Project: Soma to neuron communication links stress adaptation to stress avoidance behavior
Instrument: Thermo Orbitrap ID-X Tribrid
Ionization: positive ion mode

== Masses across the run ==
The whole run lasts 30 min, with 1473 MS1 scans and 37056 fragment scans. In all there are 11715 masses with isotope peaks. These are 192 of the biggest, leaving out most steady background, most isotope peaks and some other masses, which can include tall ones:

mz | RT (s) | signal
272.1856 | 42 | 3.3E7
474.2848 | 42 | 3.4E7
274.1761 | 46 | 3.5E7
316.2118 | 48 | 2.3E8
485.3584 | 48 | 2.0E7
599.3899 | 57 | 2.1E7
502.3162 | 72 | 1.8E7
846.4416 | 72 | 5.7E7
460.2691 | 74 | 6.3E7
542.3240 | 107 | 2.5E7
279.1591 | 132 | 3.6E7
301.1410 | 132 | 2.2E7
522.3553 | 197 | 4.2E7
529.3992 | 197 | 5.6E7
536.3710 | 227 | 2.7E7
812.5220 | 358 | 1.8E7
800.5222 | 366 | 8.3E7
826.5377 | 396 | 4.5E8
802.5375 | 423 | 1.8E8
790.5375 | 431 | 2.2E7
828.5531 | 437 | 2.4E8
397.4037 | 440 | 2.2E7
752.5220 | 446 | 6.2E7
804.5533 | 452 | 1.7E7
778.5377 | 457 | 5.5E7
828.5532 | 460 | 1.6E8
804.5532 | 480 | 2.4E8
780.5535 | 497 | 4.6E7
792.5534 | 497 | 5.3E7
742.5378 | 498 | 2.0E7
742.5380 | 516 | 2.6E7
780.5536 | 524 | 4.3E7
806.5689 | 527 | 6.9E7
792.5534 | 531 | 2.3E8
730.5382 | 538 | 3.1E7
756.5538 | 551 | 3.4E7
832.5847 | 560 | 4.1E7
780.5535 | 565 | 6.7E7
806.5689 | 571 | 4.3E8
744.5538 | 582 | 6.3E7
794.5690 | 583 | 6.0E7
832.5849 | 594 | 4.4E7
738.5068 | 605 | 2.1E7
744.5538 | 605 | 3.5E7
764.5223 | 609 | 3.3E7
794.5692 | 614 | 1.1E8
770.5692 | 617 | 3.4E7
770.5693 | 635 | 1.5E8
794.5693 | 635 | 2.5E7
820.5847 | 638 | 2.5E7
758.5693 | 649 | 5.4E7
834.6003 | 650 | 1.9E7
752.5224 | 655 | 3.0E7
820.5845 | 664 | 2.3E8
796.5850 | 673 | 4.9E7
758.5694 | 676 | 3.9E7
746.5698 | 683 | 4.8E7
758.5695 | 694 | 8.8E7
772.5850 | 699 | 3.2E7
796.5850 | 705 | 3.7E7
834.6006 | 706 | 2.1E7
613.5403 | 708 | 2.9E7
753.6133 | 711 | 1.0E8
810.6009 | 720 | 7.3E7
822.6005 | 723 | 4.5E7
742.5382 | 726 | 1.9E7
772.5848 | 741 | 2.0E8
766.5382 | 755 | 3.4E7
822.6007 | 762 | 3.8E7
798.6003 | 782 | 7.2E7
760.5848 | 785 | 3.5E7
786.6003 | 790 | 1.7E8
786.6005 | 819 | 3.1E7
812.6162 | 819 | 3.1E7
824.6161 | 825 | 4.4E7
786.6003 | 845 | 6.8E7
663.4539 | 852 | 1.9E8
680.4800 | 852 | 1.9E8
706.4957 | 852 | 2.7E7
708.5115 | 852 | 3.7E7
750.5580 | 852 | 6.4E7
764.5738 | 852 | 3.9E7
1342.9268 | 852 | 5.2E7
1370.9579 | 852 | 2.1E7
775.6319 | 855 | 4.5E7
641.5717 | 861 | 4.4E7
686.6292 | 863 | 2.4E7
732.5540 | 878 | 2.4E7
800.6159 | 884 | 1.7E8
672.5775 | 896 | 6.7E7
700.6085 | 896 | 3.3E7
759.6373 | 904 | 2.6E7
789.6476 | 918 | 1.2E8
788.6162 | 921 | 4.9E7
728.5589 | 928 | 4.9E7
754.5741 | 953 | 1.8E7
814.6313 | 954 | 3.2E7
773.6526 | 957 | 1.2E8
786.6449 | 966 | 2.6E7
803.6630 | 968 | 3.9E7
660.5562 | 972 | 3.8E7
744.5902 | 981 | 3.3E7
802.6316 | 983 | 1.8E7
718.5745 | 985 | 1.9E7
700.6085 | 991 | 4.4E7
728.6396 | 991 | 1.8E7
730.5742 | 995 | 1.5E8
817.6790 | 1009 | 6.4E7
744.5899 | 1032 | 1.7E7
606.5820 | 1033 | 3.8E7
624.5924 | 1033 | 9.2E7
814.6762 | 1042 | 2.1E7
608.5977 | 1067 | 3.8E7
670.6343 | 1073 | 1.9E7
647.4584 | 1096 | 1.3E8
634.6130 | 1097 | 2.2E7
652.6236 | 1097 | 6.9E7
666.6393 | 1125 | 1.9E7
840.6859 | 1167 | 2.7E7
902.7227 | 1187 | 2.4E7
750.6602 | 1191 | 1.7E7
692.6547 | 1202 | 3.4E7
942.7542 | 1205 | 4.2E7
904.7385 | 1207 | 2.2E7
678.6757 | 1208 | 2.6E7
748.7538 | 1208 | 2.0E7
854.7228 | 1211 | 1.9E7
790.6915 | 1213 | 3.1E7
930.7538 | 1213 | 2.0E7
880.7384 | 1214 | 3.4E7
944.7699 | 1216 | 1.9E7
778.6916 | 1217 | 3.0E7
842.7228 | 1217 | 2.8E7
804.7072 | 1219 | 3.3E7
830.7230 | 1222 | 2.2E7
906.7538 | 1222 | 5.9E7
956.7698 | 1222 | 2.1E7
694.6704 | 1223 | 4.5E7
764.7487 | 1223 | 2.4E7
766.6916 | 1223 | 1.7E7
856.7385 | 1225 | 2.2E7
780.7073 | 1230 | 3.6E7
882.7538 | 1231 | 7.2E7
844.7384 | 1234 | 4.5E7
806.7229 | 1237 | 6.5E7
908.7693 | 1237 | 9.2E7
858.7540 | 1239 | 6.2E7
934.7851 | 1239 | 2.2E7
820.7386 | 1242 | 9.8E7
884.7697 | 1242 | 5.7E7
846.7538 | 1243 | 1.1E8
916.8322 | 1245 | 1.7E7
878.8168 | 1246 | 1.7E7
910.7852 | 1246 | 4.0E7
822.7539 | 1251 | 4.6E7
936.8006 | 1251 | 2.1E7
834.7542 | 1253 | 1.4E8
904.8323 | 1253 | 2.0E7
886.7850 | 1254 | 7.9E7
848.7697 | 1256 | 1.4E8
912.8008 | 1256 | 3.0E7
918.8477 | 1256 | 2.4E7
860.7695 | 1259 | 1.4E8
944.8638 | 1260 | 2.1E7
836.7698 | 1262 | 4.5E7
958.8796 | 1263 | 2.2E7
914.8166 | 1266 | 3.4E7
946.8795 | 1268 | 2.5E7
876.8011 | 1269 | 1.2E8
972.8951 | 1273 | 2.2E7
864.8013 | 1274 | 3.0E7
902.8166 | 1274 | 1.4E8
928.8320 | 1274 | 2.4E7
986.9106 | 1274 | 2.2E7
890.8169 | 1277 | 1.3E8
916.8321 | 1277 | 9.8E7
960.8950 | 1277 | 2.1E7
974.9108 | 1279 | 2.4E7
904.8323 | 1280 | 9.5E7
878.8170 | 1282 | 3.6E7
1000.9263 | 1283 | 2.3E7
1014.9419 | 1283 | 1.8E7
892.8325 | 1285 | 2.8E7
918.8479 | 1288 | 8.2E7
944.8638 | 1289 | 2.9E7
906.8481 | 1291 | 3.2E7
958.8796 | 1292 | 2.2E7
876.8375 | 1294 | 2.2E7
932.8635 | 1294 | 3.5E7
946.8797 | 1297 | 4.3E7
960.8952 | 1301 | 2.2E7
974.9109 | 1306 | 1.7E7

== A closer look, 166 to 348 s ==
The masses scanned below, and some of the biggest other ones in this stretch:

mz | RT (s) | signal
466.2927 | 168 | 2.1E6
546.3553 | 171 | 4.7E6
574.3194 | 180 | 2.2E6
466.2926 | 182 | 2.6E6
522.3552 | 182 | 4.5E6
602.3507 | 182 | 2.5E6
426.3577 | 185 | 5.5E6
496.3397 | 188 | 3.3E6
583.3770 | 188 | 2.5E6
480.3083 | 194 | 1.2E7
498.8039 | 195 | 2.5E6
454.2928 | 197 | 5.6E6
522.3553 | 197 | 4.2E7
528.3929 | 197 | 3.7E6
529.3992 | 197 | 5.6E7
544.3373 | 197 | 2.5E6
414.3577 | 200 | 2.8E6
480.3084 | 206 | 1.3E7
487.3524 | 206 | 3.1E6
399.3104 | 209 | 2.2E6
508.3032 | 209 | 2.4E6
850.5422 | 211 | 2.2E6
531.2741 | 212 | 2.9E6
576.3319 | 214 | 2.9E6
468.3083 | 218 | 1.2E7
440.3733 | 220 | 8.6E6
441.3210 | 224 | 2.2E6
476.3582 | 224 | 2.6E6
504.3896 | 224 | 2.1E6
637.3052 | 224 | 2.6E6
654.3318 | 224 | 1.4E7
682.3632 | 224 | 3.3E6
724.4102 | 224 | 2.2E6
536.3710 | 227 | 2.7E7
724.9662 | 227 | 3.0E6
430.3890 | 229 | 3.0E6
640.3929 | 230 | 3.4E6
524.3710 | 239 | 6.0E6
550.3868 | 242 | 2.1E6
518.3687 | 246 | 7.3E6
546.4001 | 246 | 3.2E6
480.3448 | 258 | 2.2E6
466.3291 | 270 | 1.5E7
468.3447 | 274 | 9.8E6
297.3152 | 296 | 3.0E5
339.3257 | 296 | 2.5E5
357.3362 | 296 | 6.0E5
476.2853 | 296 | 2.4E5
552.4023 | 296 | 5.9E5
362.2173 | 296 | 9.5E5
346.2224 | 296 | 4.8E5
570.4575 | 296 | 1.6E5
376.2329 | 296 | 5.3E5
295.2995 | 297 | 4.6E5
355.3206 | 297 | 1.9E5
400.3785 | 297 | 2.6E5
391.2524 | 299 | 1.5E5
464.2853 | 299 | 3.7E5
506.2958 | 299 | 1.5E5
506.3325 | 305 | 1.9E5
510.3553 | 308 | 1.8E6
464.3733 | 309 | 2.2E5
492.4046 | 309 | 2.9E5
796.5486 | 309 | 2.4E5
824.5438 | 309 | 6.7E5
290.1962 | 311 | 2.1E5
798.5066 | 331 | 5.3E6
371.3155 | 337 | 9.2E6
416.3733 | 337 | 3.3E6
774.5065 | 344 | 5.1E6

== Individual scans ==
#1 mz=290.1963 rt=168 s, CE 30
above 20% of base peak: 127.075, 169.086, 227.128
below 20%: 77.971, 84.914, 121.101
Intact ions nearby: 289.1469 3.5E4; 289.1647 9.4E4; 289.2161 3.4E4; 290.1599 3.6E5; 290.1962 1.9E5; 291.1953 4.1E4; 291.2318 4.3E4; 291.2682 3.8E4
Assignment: Fragments: 227.128 C12H19O4+, 127.075 C7H11O2+, 121.101 C9H13+. Ion C14H28NO5+, likely [M+NH4]+ of C14H24O5; structure open. Some main peaks are unassigned, so the spectrum may be mixed. The spectrum may be mixed.

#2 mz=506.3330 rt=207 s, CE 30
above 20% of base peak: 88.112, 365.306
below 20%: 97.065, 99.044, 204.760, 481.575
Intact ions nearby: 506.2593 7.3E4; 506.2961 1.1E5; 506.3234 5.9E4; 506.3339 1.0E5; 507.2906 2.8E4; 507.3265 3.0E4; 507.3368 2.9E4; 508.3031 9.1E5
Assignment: Small ions: 99.044 C5H7O2+, 97.065 C6H9O+, 88.112 C5H14N+. No confident formula. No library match. The spectrum may be mixed.

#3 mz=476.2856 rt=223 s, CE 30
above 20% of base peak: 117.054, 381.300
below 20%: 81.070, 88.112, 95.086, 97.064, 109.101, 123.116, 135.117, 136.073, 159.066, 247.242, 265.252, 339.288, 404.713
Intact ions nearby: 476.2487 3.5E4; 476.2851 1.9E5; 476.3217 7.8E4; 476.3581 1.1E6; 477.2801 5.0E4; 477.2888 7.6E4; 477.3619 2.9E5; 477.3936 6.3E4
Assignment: Small ions: 159.066 C8H7N4+, 117.054 C5H9O3+. No confident formula. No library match. The spectrum may be mixed.

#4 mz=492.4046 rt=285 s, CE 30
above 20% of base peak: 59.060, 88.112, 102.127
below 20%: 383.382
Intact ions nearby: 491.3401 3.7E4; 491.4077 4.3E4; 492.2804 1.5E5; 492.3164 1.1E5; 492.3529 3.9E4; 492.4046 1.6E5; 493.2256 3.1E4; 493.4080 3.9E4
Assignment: Peaks explained: 102.127 C6H16N+, 88.112 C5H14N+. Best ion formula, uncertain: C30H54NO4+. Confidence 0.65. The spectrum may be mixed.

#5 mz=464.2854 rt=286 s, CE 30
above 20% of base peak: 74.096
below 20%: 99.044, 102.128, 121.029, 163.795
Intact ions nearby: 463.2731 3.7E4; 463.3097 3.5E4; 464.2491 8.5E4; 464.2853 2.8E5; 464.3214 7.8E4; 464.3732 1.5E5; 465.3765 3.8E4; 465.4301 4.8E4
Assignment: Best ion formula, uncertain: C22H42NO9+. Another ion of the same compound would help confirm this. Confidence 0.75. The spectrum may be mixed.

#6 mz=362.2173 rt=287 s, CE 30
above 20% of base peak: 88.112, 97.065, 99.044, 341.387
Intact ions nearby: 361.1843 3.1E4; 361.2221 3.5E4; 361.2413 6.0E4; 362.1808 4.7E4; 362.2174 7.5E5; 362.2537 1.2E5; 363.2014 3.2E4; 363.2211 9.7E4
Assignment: Best ion formula, uncertain: C17H32NO7+. Confidence 0.83.

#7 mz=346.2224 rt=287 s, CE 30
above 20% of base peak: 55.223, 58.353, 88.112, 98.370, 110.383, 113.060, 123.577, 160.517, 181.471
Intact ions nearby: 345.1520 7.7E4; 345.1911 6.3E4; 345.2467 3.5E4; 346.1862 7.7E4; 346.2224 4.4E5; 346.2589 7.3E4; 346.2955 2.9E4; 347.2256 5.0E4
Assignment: Best ion formula, uncertain: C17H32NO6+. A better scan would help confirm this. Some main peaks are unassigned, so the spectrum may be mixed.

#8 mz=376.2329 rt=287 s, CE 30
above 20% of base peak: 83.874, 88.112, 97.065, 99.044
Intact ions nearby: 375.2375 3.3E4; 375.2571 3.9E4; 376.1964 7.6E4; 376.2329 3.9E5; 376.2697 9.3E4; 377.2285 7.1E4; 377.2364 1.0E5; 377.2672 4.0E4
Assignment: Assigned product ions: 97.065 C6H9O+, 88.112 C5H14N+. Best ion formula, uncertain: C18H34NO7+. Confidence 0.51.

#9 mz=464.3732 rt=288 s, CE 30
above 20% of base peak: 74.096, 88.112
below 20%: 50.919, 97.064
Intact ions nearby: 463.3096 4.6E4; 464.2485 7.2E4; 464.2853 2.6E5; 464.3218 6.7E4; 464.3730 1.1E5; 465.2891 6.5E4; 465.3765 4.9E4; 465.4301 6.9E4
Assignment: Composition C28H50NO4+; not identified further. Confidence 0.91.

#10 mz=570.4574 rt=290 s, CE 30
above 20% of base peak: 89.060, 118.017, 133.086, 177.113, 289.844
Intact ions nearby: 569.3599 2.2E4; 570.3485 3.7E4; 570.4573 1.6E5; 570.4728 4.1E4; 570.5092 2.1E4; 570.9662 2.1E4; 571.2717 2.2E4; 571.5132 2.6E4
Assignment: Peaks explained: 133.086 C6H13O3+, 89.060 C4H9O2+. Best ion formula, uncertain: C29H64NO9+. Confidence 0.62.

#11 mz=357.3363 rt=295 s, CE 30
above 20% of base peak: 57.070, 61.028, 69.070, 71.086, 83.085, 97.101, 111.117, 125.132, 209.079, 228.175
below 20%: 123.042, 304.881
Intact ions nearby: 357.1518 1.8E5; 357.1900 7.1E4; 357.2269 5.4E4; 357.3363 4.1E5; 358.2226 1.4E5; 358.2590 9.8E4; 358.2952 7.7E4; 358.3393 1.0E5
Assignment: Fragment formulas: 111.117 C8H15+, 97.101 C7H13+, 83.085 C6H11+, 71.086 C5H11+, 61.028 C2H5O2+, 57.070 C4H9+. Ion C22H45O3+, likely [M+H]+ of C22H44O3; structure open. Confidence 0.97.
Structure candidates for C22H44O3 [M+H]+, most likely first:
20-hydroxyicosyl acetate, CC(=O)OCCCCCCCCCCCCCCCCCCCCO 23%
other 77%

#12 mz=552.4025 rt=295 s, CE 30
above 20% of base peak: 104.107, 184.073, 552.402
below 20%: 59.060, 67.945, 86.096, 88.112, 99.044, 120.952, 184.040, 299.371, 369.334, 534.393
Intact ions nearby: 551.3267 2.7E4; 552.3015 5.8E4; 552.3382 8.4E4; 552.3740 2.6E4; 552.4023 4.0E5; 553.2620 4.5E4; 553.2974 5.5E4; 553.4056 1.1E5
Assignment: Assigned ions: 184.073 C5H15NO4P+, 104.107 C5H14NO+, 88.112 C5H14N+, 86.096 C5H12N+. Level 3: LPC 20:0 | C28H58NO7P | [M+H]+.

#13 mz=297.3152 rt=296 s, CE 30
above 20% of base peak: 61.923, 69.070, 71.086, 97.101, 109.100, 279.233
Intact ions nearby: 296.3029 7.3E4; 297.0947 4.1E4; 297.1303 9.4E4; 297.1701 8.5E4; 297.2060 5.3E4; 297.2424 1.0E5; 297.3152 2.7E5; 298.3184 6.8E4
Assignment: Fragments: 109.100 C8H13+, 97.101 C7H13+. Composition C20H41O+; not identified further. Confidence 0.96.
Structure candidates for C20H40O [M+H]+, most likely first:
phytol, CC(=CCO)CCCC(C)CCCC(C)CCCC(C)C 45%
other 55%

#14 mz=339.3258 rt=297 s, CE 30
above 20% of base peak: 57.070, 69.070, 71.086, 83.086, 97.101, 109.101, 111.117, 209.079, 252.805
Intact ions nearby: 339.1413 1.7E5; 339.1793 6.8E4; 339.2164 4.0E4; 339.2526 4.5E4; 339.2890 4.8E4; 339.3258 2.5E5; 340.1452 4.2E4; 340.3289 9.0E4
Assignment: Fragment formulas: 97.101 C7H13+, 83.086 C6H11+. Composition C22H43O2+; not identified further. Confidence 1.00.

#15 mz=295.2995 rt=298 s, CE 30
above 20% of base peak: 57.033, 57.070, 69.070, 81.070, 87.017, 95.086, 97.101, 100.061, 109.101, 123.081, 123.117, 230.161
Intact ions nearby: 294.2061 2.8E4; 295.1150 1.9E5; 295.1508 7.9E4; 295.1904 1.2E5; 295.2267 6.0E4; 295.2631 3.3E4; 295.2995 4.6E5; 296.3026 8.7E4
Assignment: Assigned ions: 109.101 C8H13+, 95.086 C7H11+. Composition C20H39O+; not identified further. Confidence 0.99.
Structure candidates for C20H38O [M+H]+, most likely first:
icos-11-en-3-one, CCCCCCCCC=CCCCCCCCC(=O)CC 8%
other 92%

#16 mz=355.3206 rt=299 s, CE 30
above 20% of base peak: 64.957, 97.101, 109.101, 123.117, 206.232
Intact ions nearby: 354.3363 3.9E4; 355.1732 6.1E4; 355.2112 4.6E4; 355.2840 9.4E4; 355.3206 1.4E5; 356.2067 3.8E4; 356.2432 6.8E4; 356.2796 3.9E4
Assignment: Assigned ions: 123.117 C9H15+, 109.101 C8H13+. Composition C22H43O3+; not identified further. Confidence 0.93.
Structure candidates, most likely first:
4-hydroxybutyl (Z)-octadec-9-enoate, CCCCCCCCC=CCCCCCCCC(=O)OCCCCO as [M+H]+ 18%
ethyl 3-oxoicosanoate, CCCCCCCCCCCCCCCCCC(=O)CC(=O)OCC as [M+H]+ 11%
3,22-dihydroxybehenic acid, O=C(O)CC(O)CCCCCCCCCCCCCCCCCCCO as [M+H-H2O]+ 4%
other 67%

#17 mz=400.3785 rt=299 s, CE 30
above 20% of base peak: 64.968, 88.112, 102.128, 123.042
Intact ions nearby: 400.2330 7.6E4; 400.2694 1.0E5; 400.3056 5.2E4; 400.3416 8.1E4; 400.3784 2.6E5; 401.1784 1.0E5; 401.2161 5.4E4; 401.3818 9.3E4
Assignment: Fragments: 102.128 C6H16N+, 88.112 C5H14N+. Composition C24H50NO3+; not identified further. Confidence 0.94.

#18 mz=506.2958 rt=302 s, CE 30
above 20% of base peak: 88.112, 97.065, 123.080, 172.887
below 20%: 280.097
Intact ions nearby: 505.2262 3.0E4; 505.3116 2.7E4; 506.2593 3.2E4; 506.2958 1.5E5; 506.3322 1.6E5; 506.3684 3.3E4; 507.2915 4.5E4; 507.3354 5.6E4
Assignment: Small ions: 97.065 C6H9O+, 88.112 C5H14N+. No confident formula. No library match. The spectrum may be mixed.

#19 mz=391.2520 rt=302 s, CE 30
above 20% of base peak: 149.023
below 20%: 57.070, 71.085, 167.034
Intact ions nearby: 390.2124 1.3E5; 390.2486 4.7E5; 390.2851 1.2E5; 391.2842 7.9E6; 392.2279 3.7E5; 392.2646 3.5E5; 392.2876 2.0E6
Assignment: Small ions: 71.085 C5H11+, 57.070 C4H9+. Ranked ion formulas (unconfirmed): C20H39O5S+, score 0.12. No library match. The spectrum may be mixed.

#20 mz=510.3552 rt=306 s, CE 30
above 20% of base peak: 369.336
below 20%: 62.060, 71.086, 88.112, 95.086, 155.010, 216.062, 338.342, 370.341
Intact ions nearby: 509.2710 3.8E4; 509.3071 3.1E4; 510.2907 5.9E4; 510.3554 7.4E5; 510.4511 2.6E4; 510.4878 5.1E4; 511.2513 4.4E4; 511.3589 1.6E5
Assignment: Fragments: 369.336 C23H45O3+, 338.342 C22H44NO+, 155.010 C3H8O5P+, 62.060 C2H8NO+. Fragments are those of a lysophosphatidylethanolamine. Mass fits LPE 20:0, C25H52NO7P, as [M+H]+.

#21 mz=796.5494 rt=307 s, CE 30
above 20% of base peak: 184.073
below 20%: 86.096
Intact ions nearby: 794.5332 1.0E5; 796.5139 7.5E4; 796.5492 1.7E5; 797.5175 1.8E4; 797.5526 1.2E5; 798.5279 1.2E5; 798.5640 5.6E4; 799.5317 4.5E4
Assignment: Ion C44H79NO9P+, likely [M+H]+ of C44H78NO9P; structure open. Confidence 0.96. Class: Glycerophospholipids.

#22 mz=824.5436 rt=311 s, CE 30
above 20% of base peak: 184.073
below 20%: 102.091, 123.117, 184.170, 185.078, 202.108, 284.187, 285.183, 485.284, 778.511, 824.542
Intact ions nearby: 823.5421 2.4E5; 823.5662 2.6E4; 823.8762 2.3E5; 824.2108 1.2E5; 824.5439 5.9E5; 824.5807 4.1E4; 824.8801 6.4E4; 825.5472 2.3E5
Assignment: Assigned ions: 184.073 C5H15NO4P+, 102.091 C5H12NO+. Composition C45H79NO10P+; not identified further. Confidence 1.00.

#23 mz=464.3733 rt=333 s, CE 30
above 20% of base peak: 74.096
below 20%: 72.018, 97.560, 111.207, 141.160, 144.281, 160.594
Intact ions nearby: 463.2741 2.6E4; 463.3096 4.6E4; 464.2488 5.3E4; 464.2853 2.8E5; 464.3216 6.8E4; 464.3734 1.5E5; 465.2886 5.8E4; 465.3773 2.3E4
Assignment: Best ion formula, uncertain: C28H50NO4+. Confidence 0.56. The spectrum may be mixed.

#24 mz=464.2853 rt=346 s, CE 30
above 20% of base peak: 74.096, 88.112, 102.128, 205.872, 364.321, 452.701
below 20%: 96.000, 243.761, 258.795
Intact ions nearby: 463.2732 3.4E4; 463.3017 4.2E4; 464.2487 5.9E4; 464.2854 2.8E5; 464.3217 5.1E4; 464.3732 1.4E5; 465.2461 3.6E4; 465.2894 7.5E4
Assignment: Best ion formula, uncertain: C22H42NO9+. Another ion of the same compound would help confirm this. Confidence 0.74.

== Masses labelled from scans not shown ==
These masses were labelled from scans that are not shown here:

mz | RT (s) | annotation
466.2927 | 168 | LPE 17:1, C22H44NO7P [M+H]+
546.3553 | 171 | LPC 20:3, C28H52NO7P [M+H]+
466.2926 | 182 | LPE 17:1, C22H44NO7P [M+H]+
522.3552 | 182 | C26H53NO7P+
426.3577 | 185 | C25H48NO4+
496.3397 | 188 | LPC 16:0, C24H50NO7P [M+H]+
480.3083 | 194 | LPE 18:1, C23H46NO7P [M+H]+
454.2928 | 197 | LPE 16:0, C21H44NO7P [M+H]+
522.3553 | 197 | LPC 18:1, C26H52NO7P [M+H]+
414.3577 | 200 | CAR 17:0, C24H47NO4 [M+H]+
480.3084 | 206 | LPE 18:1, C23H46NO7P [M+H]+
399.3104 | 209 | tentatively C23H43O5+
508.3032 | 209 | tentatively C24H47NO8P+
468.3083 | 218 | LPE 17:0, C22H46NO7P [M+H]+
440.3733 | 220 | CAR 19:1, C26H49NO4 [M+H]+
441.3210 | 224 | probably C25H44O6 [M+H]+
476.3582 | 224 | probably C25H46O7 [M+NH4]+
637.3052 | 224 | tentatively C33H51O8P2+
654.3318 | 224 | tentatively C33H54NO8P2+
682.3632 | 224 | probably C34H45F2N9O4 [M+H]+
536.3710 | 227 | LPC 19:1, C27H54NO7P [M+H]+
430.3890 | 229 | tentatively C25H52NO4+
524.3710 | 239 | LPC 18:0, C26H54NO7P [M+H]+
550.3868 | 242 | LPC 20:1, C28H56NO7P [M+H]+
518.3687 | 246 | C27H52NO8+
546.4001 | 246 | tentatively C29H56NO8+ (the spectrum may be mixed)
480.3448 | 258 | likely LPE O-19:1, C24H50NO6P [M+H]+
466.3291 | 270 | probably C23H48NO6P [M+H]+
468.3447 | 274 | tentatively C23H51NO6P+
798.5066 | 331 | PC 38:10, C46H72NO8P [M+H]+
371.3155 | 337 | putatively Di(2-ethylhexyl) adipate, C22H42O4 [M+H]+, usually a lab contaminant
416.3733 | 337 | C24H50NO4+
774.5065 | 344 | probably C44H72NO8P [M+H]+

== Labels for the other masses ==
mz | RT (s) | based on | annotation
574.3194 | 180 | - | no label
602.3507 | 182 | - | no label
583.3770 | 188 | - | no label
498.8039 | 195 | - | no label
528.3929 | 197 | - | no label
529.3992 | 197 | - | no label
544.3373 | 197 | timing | probably [M+Na]+ of the molecule that gives 522.3553 (LPC 18:1)
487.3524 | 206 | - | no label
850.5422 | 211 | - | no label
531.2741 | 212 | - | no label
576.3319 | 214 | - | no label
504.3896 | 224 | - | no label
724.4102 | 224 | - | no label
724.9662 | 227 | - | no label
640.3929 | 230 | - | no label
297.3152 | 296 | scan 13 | C20H41O+
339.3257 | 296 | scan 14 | C22H43O2+
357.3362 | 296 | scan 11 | probably C22H44O3 [M+H]+
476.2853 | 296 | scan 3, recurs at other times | no label (perhaps background, or a peak's tail)
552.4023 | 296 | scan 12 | LPC 20:0, C28H58NO7P [M+H]+
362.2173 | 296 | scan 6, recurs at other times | tentatively C17H32NO7+ (perhaps background, or a peak's tail)
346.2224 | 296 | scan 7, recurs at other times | tentatively C17H32NO6+ (the spectrum may be mixed) (perhaps background, or a peak's tail)
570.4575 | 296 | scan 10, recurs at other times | tentatively C29H64NO9+ (perhaps background, or a peak's tail)
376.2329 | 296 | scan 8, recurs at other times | tentatively C18H34NO7+ (perhaps background, or a peak's tail)
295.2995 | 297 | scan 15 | C20H39O+
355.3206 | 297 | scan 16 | C22H43O3+
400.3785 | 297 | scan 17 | C24H50NO3+
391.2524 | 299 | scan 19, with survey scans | probably an isotope peak of 390.2486
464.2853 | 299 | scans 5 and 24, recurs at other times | tentatively C22H42NO9+ (the spectrum may be mixed) (perhaps background, or a peak's tail)
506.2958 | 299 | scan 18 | no label
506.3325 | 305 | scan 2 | no label
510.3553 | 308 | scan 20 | LPE 20:0, C25H52NO7P [M+H]+
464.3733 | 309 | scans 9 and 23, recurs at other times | C28H50NO4+ (perhaps background, or a peak's tail)
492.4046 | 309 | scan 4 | tentatively C30H54NO4+ (the spectrum may be mixed)
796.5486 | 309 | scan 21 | probably C44H78NO9P [M+H]+
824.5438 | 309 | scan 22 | C45H79NO10P+
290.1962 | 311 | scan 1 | probably C14H24O5 [M+NH4]+ (the spectrum may be mixed)

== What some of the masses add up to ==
- At 197 s, 2 masses probably come from one molecule, LPC 18:1 (C26H52NO7P): 522.3553 [M+H]+ and 544.3373 [M+Na]+.